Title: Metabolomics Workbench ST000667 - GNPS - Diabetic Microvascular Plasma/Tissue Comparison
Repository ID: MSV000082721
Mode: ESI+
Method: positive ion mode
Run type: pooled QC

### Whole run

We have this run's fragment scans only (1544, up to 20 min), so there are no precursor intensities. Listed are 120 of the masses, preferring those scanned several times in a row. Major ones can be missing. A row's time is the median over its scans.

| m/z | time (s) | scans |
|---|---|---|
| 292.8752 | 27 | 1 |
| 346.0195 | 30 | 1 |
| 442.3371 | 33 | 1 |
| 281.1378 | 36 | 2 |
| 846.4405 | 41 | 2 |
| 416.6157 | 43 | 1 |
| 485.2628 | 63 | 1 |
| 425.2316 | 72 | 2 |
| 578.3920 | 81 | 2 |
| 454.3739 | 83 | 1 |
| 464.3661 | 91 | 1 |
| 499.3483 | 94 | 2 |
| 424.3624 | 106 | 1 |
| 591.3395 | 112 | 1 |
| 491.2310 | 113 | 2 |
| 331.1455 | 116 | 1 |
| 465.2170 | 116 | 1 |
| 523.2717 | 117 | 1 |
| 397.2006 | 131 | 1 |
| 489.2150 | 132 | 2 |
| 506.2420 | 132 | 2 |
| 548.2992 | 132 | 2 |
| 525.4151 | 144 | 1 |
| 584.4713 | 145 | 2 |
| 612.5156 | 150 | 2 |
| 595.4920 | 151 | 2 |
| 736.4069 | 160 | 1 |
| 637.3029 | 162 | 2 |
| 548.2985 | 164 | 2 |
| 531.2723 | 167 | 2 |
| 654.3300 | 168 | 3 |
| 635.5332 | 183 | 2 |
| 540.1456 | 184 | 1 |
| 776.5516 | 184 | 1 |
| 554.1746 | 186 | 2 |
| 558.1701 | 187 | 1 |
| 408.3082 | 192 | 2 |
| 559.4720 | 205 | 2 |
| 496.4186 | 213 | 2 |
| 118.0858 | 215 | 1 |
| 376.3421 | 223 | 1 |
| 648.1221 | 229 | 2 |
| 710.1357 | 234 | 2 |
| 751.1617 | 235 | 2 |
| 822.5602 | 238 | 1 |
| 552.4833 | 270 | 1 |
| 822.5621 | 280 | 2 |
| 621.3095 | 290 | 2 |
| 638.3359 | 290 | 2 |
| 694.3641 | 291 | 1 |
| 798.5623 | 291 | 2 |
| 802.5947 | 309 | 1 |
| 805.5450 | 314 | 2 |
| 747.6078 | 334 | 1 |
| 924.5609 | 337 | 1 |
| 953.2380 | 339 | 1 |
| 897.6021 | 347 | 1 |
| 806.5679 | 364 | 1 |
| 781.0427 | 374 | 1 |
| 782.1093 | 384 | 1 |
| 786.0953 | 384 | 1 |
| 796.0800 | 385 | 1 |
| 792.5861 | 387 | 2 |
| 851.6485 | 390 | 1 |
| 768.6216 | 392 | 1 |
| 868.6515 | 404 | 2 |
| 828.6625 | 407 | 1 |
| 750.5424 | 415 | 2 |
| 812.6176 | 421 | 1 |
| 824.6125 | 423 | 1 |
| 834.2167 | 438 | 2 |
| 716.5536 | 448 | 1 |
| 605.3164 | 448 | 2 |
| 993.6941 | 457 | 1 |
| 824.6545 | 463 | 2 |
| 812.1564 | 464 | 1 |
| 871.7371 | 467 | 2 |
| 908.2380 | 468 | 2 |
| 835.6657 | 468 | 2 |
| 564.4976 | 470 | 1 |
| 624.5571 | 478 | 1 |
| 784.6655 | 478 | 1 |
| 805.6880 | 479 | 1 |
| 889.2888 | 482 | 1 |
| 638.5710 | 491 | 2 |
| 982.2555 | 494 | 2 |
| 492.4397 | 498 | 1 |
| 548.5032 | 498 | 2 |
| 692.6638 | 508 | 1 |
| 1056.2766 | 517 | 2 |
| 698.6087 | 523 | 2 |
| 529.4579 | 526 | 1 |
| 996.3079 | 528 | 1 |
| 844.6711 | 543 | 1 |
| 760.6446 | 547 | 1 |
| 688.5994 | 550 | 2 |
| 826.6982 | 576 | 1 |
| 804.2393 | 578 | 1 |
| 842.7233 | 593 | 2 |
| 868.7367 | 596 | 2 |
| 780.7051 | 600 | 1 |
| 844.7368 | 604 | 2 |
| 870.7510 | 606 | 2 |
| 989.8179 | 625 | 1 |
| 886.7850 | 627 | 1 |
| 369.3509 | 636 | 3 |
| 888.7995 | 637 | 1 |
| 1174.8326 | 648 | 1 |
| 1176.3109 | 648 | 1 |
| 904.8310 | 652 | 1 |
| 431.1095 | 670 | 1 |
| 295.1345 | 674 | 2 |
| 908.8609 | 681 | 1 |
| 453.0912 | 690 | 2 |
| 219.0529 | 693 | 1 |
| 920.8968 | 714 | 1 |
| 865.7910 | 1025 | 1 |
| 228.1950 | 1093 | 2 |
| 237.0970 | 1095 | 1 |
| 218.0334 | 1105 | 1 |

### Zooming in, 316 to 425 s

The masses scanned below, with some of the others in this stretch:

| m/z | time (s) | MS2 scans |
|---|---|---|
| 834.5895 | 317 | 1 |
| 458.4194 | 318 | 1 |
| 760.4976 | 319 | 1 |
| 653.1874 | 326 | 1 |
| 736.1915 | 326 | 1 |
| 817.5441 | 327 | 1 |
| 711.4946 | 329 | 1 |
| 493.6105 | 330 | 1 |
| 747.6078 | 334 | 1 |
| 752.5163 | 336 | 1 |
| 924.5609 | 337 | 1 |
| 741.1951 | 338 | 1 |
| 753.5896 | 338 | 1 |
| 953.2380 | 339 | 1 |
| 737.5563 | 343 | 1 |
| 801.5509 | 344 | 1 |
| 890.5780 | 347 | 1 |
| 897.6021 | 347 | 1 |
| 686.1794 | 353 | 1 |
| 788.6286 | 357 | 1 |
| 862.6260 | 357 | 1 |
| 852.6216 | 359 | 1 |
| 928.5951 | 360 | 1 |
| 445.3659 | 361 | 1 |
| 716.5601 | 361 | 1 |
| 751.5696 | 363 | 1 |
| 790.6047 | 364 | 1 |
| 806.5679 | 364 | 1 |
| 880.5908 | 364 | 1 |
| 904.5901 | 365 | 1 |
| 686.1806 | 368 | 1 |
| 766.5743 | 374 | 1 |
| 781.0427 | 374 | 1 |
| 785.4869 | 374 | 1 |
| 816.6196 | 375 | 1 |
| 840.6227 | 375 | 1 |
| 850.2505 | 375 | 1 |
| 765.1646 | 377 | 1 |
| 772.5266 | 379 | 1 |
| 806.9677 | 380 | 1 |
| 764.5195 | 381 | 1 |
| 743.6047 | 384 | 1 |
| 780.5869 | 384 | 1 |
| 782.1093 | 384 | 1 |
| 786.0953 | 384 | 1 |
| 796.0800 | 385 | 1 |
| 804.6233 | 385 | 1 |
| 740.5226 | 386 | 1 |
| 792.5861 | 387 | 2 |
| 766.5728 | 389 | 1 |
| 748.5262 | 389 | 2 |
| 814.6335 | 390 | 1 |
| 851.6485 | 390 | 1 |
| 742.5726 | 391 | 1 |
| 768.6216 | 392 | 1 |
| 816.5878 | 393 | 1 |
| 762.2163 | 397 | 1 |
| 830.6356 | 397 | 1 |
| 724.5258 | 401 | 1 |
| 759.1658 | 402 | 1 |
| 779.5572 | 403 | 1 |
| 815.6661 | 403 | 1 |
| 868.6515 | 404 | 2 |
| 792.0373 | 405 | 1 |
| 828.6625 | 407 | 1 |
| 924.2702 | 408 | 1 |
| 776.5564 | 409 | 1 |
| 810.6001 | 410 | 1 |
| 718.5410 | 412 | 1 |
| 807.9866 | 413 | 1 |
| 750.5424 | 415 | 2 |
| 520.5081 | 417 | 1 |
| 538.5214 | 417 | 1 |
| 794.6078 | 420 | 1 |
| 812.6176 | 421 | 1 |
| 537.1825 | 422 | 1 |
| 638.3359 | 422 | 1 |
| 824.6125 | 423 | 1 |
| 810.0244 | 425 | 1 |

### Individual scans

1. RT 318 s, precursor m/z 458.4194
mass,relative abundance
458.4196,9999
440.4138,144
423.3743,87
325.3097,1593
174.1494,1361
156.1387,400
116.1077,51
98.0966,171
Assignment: Likely formula C27H55NO4 ([M+H]+, ion C27H56NO4+). Confidence 0.94. Likely class: Fatty Acyls.
Chance of each structure for C27H55NO4 [M+H]+:
CCCCCCCCCCCCCCCCCC(=O)OC(C)CN(CC(C)O)CC(C)O (in silico), p=10%
something else, p=90%
Peak assignments:
458.4196 C27H56NO4+ precursor
440.4138 C27H54NO3+
325.3097 C21H41O2+
174.1494 C9H20NO2+
156.1387 C9H18NO+
98.0966 C6H12N+

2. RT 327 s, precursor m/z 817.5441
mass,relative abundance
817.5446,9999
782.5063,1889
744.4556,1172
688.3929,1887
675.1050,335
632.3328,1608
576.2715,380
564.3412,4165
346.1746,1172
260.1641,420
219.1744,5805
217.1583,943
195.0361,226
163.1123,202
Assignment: Likely formula C48H69N3O7 ([M+NH4]+, ion C48H73N4O7+). Confidence 0.74. Likely class: Benzene and substituted derivatives.
Chance of each structure for C48H69N3O7 [M+NH4]+:
CC(C)(C)c1cc(Cn2c(=O)n(Cc3cc(C(C)(C)C)c(O)c(C(C)(C)C)c3)c(=O)n(C(O)c3cc(C(C)(C)C)c(O)c(C(C)(C)C)c3)c2=O)cc(C(C)(C)C)c1O (in silico), p=12%
CC(C)(C)c1cc(Cn2c(=O)n(Cc3cc(C(C)(C)C)c(O)c(C(C)(C)C)c3)c(=O)n(Cc3cc(C(C)(C)C)c(O)c(C(C)(C)CO)c3)c2=O)cc(C(C)(C)C)c1O (in silico), p=4%
something else, p=84%
Peak assignments:
817.5446 C48H73N4O7+ precursor
744.4556 C44H62N3O7+
688.3929 C40H54N3O7+
632.3328 C36H46N3O7+
576.2715 C32H38N3O7+
564.3412 C33H46N3O5+
260.1641 C16H22NO2+
219.1744 C15H23O+
217.1583 C15H21O+

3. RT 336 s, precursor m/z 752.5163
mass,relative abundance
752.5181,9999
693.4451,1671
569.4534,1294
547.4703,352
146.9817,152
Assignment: Likely formula C40H76NO8P ([M+Na]+, ion C40H76NNaO8P+). Confidence 0.98. Likely class: Glycerophospholipids.
Peak assignments:
752.5181 C40H76NNaO8P+ precursor
693.4451 C37H67NaO8P+
146.9817 C2H5NaO4P+

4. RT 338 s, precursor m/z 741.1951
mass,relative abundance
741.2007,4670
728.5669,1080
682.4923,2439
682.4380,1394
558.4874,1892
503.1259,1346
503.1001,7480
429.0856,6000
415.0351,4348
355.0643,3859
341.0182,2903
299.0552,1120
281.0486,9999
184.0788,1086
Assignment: Reads as siloxane background ion. This scan alone may not settle the call. Confidence 0.93.

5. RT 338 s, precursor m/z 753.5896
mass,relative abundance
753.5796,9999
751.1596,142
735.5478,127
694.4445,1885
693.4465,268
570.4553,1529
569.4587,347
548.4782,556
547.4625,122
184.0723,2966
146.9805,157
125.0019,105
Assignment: Best ion formula, uncertain: C43H82N2O6P+.

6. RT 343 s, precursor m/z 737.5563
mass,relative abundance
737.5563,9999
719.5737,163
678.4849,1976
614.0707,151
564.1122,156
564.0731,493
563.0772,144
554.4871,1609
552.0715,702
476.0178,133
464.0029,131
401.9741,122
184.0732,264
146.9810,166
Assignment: Likely formula C40H79N2O6P ([M+Na]+, ion C40H79N2NaO6P+). This scan alone may not settle the call. Confidence 0.92.
Peak assignments:
737.5563 C40H79N2NaO6P+ precursor
678.4849 C37H70NNaO6P+

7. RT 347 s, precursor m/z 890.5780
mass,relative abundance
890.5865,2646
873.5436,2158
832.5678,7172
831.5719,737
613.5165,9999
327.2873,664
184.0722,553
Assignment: Ion formula C46H85NO13P+; adduct and structure open. Confidence 0.98.
Peak assignments:
890.5865 C46H85NO13P+ precursor
832.5678 C44H83NO11P+

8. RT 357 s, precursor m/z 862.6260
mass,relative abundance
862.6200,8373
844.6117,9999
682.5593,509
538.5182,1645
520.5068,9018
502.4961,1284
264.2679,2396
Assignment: Formula C46H87NO13 ([M+H]+), rings plus double bonds: 4. No structure assigned.
Peak assignments:
862.6200 C46H88NO13+ precursor
844.6117 C46H86NO12+
682.5593 C40H76NO7+
538.5182 C34H68NO3+
520.5068 C34H66NO2+
502.4961 C34H64NO+
264.2679 C18H34N+

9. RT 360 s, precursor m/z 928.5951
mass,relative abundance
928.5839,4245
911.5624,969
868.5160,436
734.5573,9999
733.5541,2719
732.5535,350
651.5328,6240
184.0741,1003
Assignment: Best ion formula, uncertain: C49H87NO13P+. Confidence 0.74.
Peak assignments:
928.5839 C49H87NO13P+ precursor
911.5624 C49H84O13P+
734.5573 C43H76NO8+
733.5541 C44H78O6P+
184.0741 C5H15NO4P+

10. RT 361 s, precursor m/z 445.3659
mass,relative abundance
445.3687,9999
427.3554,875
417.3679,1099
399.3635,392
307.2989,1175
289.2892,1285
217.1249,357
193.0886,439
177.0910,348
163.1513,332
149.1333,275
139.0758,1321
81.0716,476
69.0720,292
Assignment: Ion formula C29H49O3+; adduct and structure open. Confidence 0.98.
Chance of each structure for C29H48O3 [M+H]+:
CC(=CCC1=C(C)C(=O)C2(C)OC2(C)C1=O)CCCC(C)CCCC(C)CCCC(C)C, p=7%
Cc1c(C)c2c(c(C=O)c1O)CCC(C)(CCCC(C)CCCC(C)CCCC(C)C)O2, p=4%
something else, p=89%
Peak assignments:
445.3687 C29H49O3+ precursor
427.3554 C29H47O2+
399.3635 C28H47O+
307.2989 C21H39O+
289.2892 C21H37+
177.0910 C11H13O2+
149.1333 C11H17+
139.0758 C8H11O2+

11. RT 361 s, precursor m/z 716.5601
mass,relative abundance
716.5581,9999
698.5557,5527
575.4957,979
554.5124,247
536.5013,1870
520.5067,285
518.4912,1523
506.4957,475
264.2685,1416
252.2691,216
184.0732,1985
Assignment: Precursor loses H2O to 698.5557, C6H12O6 to 536.5013. Ranked ion formulas (unconfirmed): C47H74NO4+ 0.21. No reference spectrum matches.

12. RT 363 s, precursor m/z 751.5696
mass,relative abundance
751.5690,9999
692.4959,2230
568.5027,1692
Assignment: [M+Na]+ of SM 36:2;O2, C41H81N2O6P. Confidence 1.00.
Peak assignments:
751.5690 C41H81N2NaO6P+ precursor
692.4959 C38H72NNaO6P+

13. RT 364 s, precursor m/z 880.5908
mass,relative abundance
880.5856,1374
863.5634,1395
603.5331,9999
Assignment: Likely formula C45H83O13P ([M+NH4]+, ion C45H87NO13P+). Confidence 1.00. Likely class: Glycerophospholipids.
Peak assignments:
880.5856 C45H87NO13P+ precursor
863.5634 C45H84O13P+
603.5331 C39H71O4+

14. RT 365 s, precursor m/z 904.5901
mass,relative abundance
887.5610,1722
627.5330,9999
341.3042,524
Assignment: Likely formula C47H83O13P ([M+NH4]+, ion C47H87NO13P+). Confidence 0.99. Likely class: Glycerophospholipids.
Peak assignments:
887.5610 C47H84O13P+
627.5330 C41H71O4+
341.3042 C21H41O3+

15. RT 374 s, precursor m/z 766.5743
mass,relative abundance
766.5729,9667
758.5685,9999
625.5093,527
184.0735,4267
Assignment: Ion formula C44H81NO7P+; adduct and structure open.

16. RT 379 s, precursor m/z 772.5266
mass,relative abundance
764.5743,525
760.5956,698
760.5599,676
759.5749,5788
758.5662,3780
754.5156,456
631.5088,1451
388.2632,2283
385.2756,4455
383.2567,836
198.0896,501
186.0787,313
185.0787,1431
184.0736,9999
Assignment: Ion formula C45H75NO7P+; adduct and structure open. Confidence 0.99. Likely class: Glycerophospholipids.
Peak assignments:
754.5156 C45H73NO6P+
385.2756 C25H37O3+
198.0896 C6H17NO4P+
184.0736 C5H15NO4P+

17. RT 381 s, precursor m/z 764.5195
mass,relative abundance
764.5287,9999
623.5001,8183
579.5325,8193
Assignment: PE 38:6, C43H74NO8P, [M+H]+; phosphatidylethanolamine by its class-specific fragments.
Peak assignments:
764.5287 C43H75NO8P+ precursor
579.5325 C37H71O4+

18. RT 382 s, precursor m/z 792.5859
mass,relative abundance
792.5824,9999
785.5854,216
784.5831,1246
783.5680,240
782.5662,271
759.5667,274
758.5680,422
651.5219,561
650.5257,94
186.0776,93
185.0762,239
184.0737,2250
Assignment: Level 3: PC O-38:6 | C46H82NO7P | [M+H]+. Sum composition; the individual chains are not resolved.
Peak assignments:
758.5680 C46H79O6P+•
184.0737 C5H15NO4P+

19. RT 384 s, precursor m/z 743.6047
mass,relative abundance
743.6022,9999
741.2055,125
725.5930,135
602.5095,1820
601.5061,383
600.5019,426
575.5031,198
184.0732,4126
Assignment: Level 3: SM 37:2;O2 | C42H83N2O6P | [M+H]+.
Peak assignments:
743.6022 C42H84N2O6P+ precursor
601.5061 C34H70N2O4P+
184.0732 C5H15NO4P+

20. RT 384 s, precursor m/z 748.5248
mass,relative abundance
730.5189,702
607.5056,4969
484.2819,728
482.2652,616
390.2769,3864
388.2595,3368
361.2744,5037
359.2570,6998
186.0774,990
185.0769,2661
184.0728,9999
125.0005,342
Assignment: Ion formula C43H75NO7P+; adduct and structure open. Confidence 1.00. Likely class: Glycerophospholipids.
Peak assignments:
730.5189 C43H73NO6P+
484.2819 C25H43NO6P+
482.2652 C25H41NO6P+
390.2769 C20H41NO4P+
388.2595 C20H39NO4P+
361.2744 C23H37O3+
359.2570 C23H35O3+
184.0728 C5H15NO4P+

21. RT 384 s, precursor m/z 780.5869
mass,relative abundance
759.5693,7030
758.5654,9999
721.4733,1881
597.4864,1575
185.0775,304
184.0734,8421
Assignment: Best ion formula, uncertain: C43H84NNaO7P+. The call may need more than this one scan.

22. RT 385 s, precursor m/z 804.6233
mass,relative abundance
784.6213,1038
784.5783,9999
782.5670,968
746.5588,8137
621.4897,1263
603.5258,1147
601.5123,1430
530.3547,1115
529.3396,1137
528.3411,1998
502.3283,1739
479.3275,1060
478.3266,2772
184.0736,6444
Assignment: Best ion formula, uncertain: C43H87N3O8P+. Another ion of the same compound would help confirm this. Confidence 0.58.
Peak assignments:
621.4897 C34H70O7P+
603.5258 C34H72N2O4P+
530.3547 C23H53N3O8P+
528.3411 C23H51N3O8P+
184.0736 C5H15NO4P+

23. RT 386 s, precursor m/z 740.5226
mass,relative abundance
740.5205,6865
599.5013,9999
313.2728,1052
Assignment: Ion formula C41H75NO8P+; adduct and structure open. Confidence 0.95.
Peak assignments:
740.5205 C41H75NO8P+ precursor
599.5013 C39H67O4+
313.2728 C19H37O3+

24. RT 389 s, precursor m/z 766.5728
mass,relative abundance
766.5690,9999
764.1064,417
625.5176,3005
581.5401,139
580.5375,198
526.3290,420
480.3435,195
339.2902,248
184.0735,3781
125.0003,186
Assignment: Level 3: PC O-36:5 | C44H80NO7P | [M+H]+.
Peak assignments:
766.5690 C44H81NO7P+ precursor
526.3290 C28H49NO6P+
480.3435 C24H51NO6P+
339.2902 C21H39O3+
184.0735 C5H15NO4P+
125.0003 C2H6O4P+

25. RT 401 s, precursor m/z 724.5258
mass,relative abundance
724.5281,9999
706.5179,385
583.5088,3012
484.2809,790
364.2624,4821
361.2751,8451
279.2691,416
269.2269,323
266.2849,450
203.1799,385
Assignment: Tentatively the lipid PE O-36:5 (C41H74NO7P, [M+H]+). Confidence 0.59.
Peak assignments:
724.5281 C41H75NO7P+ precursor
706.5179 C41H73NO6P+
583.5088 C39H67O3+
484.2809 C25H43NO6P+
361.2751 C23H37O3+
279.2691 C19H35O+
266.2849 C18H36N+
203.1799 C15H23+

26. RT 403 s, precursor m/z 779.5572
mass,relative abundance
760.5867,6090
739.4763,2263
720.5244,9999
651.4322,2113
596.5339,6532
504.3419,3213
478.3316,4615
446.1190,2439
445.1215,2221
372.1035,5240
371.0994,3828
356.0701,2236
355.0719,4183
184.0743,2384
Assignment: Best ion formula, uncertain: C43H81NaO8P+. Another ion of the same compound would help confirm this.

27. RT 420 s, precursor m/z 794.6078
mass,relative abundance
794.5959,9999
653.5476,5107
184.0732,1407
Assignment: Likely formula C46H84NO7P ([M+H]+, ion C46H85NO7P+). Confidence 0.84. Likely class: Glycerophospholipids.
Peak assignments:
184.0732 C5H15NO4P+

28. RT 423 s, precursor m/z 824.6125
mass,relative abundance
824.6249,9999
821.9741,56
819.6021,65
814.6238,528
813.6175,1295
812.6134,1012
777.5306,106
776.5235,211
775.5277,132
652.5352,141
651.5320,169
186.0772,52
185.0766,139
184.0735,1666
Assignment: Best ion formula, uncertain: C47H87NO8P+. Confidence 0.87.
Peak assignments:
824.6249 C47H87NO8P+ precursor
651.5320 C36H76O7P+
184.0735 C5H15NO4P+

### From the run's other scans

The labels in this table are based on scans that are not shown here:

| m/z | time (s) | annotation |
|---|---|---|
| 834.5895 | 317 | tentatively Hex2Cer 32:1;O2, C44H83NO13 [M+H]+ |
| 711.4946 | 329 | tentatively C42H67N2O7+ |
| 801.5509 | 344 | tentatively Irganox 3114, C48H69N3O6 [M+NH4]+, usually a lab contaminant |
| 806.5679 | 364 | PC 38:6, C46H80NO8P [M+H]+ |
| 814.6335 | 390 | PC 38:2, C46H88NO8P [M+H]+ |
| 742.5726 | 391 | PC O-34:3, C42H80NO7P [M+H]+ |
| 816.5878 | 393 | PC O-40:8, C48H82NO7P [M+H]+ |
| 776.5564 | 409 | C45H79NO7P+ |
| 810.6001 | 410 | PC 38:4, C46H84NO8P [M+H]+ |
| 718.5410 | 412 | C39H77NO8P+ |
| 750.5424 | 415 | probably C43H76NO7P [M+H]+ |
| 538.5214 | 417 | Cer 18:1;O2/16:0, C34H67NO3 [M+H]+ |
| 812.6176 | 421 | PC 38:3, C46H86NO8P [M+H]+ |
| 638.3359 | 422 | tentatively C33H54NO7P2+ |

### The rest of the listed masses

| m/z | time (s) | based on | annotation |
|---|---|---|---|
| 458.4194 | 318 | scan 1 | probably C27H55NO4 [M+H]+ |
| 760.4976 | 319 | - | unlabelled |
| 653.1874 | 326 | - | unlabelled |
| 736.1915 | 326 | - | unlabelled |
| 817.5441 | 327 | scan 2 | probably C48H69N3O7 [M+NH4]+ |
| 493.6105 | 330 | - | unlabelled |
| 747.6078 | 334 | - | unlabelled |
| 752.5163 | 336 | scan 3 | probably C40H76NO8P [M+Na]+ |
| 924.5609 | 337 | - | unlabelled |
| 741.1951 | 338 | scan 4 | probably a siloxane background ion |
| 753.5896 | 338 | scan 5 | tentatively C43H82N2O6P+ |
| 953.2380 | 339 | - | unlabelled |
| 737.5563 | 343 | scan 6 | probably C40H79N2O6P [M+Na]+ |
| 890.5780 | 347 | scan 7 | C46H85NO13P+ |
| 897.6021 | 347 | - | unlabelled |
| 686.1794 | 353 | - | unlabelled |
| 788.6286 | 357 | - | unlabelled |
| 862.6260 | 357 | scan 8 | probably C46H87NO13 [M+H]+ |
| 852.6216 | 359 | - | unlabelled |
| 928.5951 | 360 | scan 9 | tentatively C49H87NO13P+ |
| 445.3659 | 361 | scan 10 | C29H49O3+ |
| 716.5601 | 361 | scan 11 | unlabelled |
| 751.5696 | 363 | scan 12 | SM 36:2;O2, C41H81N2O6P [M+Na]+ |
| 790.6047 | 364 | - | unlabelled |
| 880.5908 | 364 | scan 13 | probably C45H83O13P [M+NH4]+ |
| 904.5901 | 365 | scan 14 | probably C47H83O13P [M+NH4]+ |
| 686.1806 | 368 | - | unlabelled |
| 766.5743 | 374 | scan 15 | probably C44H81NO7P+ |
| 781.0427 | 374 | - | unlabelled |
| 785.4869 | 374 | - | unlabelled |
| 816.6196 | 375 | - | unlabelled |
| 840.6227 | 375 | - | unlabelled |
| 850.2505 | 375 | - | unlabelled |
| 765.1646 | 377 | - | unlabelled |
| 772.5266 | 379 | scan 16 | C45H75NO7P+ |
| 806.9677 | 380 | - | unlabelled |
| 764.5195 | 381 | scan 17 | PE 38:6, C43H74NO8P [M+H]+ |
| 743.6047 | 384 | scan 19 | SM 37:2;O2, C42H83N2O6P [M+H]+ |
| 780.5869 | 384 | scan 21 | tentatively C43H84NNaO7P+ |
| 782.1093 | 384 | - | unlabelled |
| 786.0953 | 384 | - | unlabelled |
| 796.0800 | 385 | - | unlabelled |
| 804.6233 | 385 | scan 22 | tentatively C43H87N3O8P+ |
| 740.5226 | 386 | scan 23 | C41H75NO8P+ |
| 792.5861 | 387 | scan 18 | PC O-38:6, C46H82NO7P [M+H]+ |
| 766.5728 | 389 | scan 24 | PC O-36:5, C44H80NO7P [M+H]+ |
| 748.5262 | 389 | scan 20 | C43H75NO7P+ |
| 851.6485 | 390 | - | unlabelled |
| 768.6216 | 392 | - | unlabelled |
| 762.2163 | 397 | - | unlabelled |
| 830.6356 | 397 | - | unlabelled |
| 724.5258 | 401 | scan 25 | tentatively PE O-36:5, C41H74NO7P [M+H]+ |
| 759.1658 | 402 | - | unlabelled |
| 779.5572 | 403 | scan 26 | tentatively C43H81NaO8P+ |
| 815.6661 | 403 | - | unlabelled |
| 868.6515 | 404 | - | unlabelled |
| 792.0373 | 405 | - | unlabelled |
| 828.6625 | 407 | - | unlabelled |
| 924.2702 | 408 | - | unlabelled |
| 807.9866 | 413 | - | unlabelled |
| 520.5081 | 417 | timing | probably [M+H-H2O]+ of the molecule that gives 538.5214 (Cer 18:1;O2/16:0) |
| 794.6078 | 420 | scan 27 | probably C46H84NO7P [M+H]+ |
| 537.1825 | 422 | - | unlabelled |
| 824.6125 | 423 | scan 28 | tentatively C47H87NO8P+ |
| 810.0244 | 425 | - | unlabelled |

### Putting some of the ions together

- At 417 s, 2 masses probably come from one molecule, Cer 18:1;O2/16:0 (C34H67NO3): 538.5214 [M+H]+ and 520.5081 [M+H-H2O]+.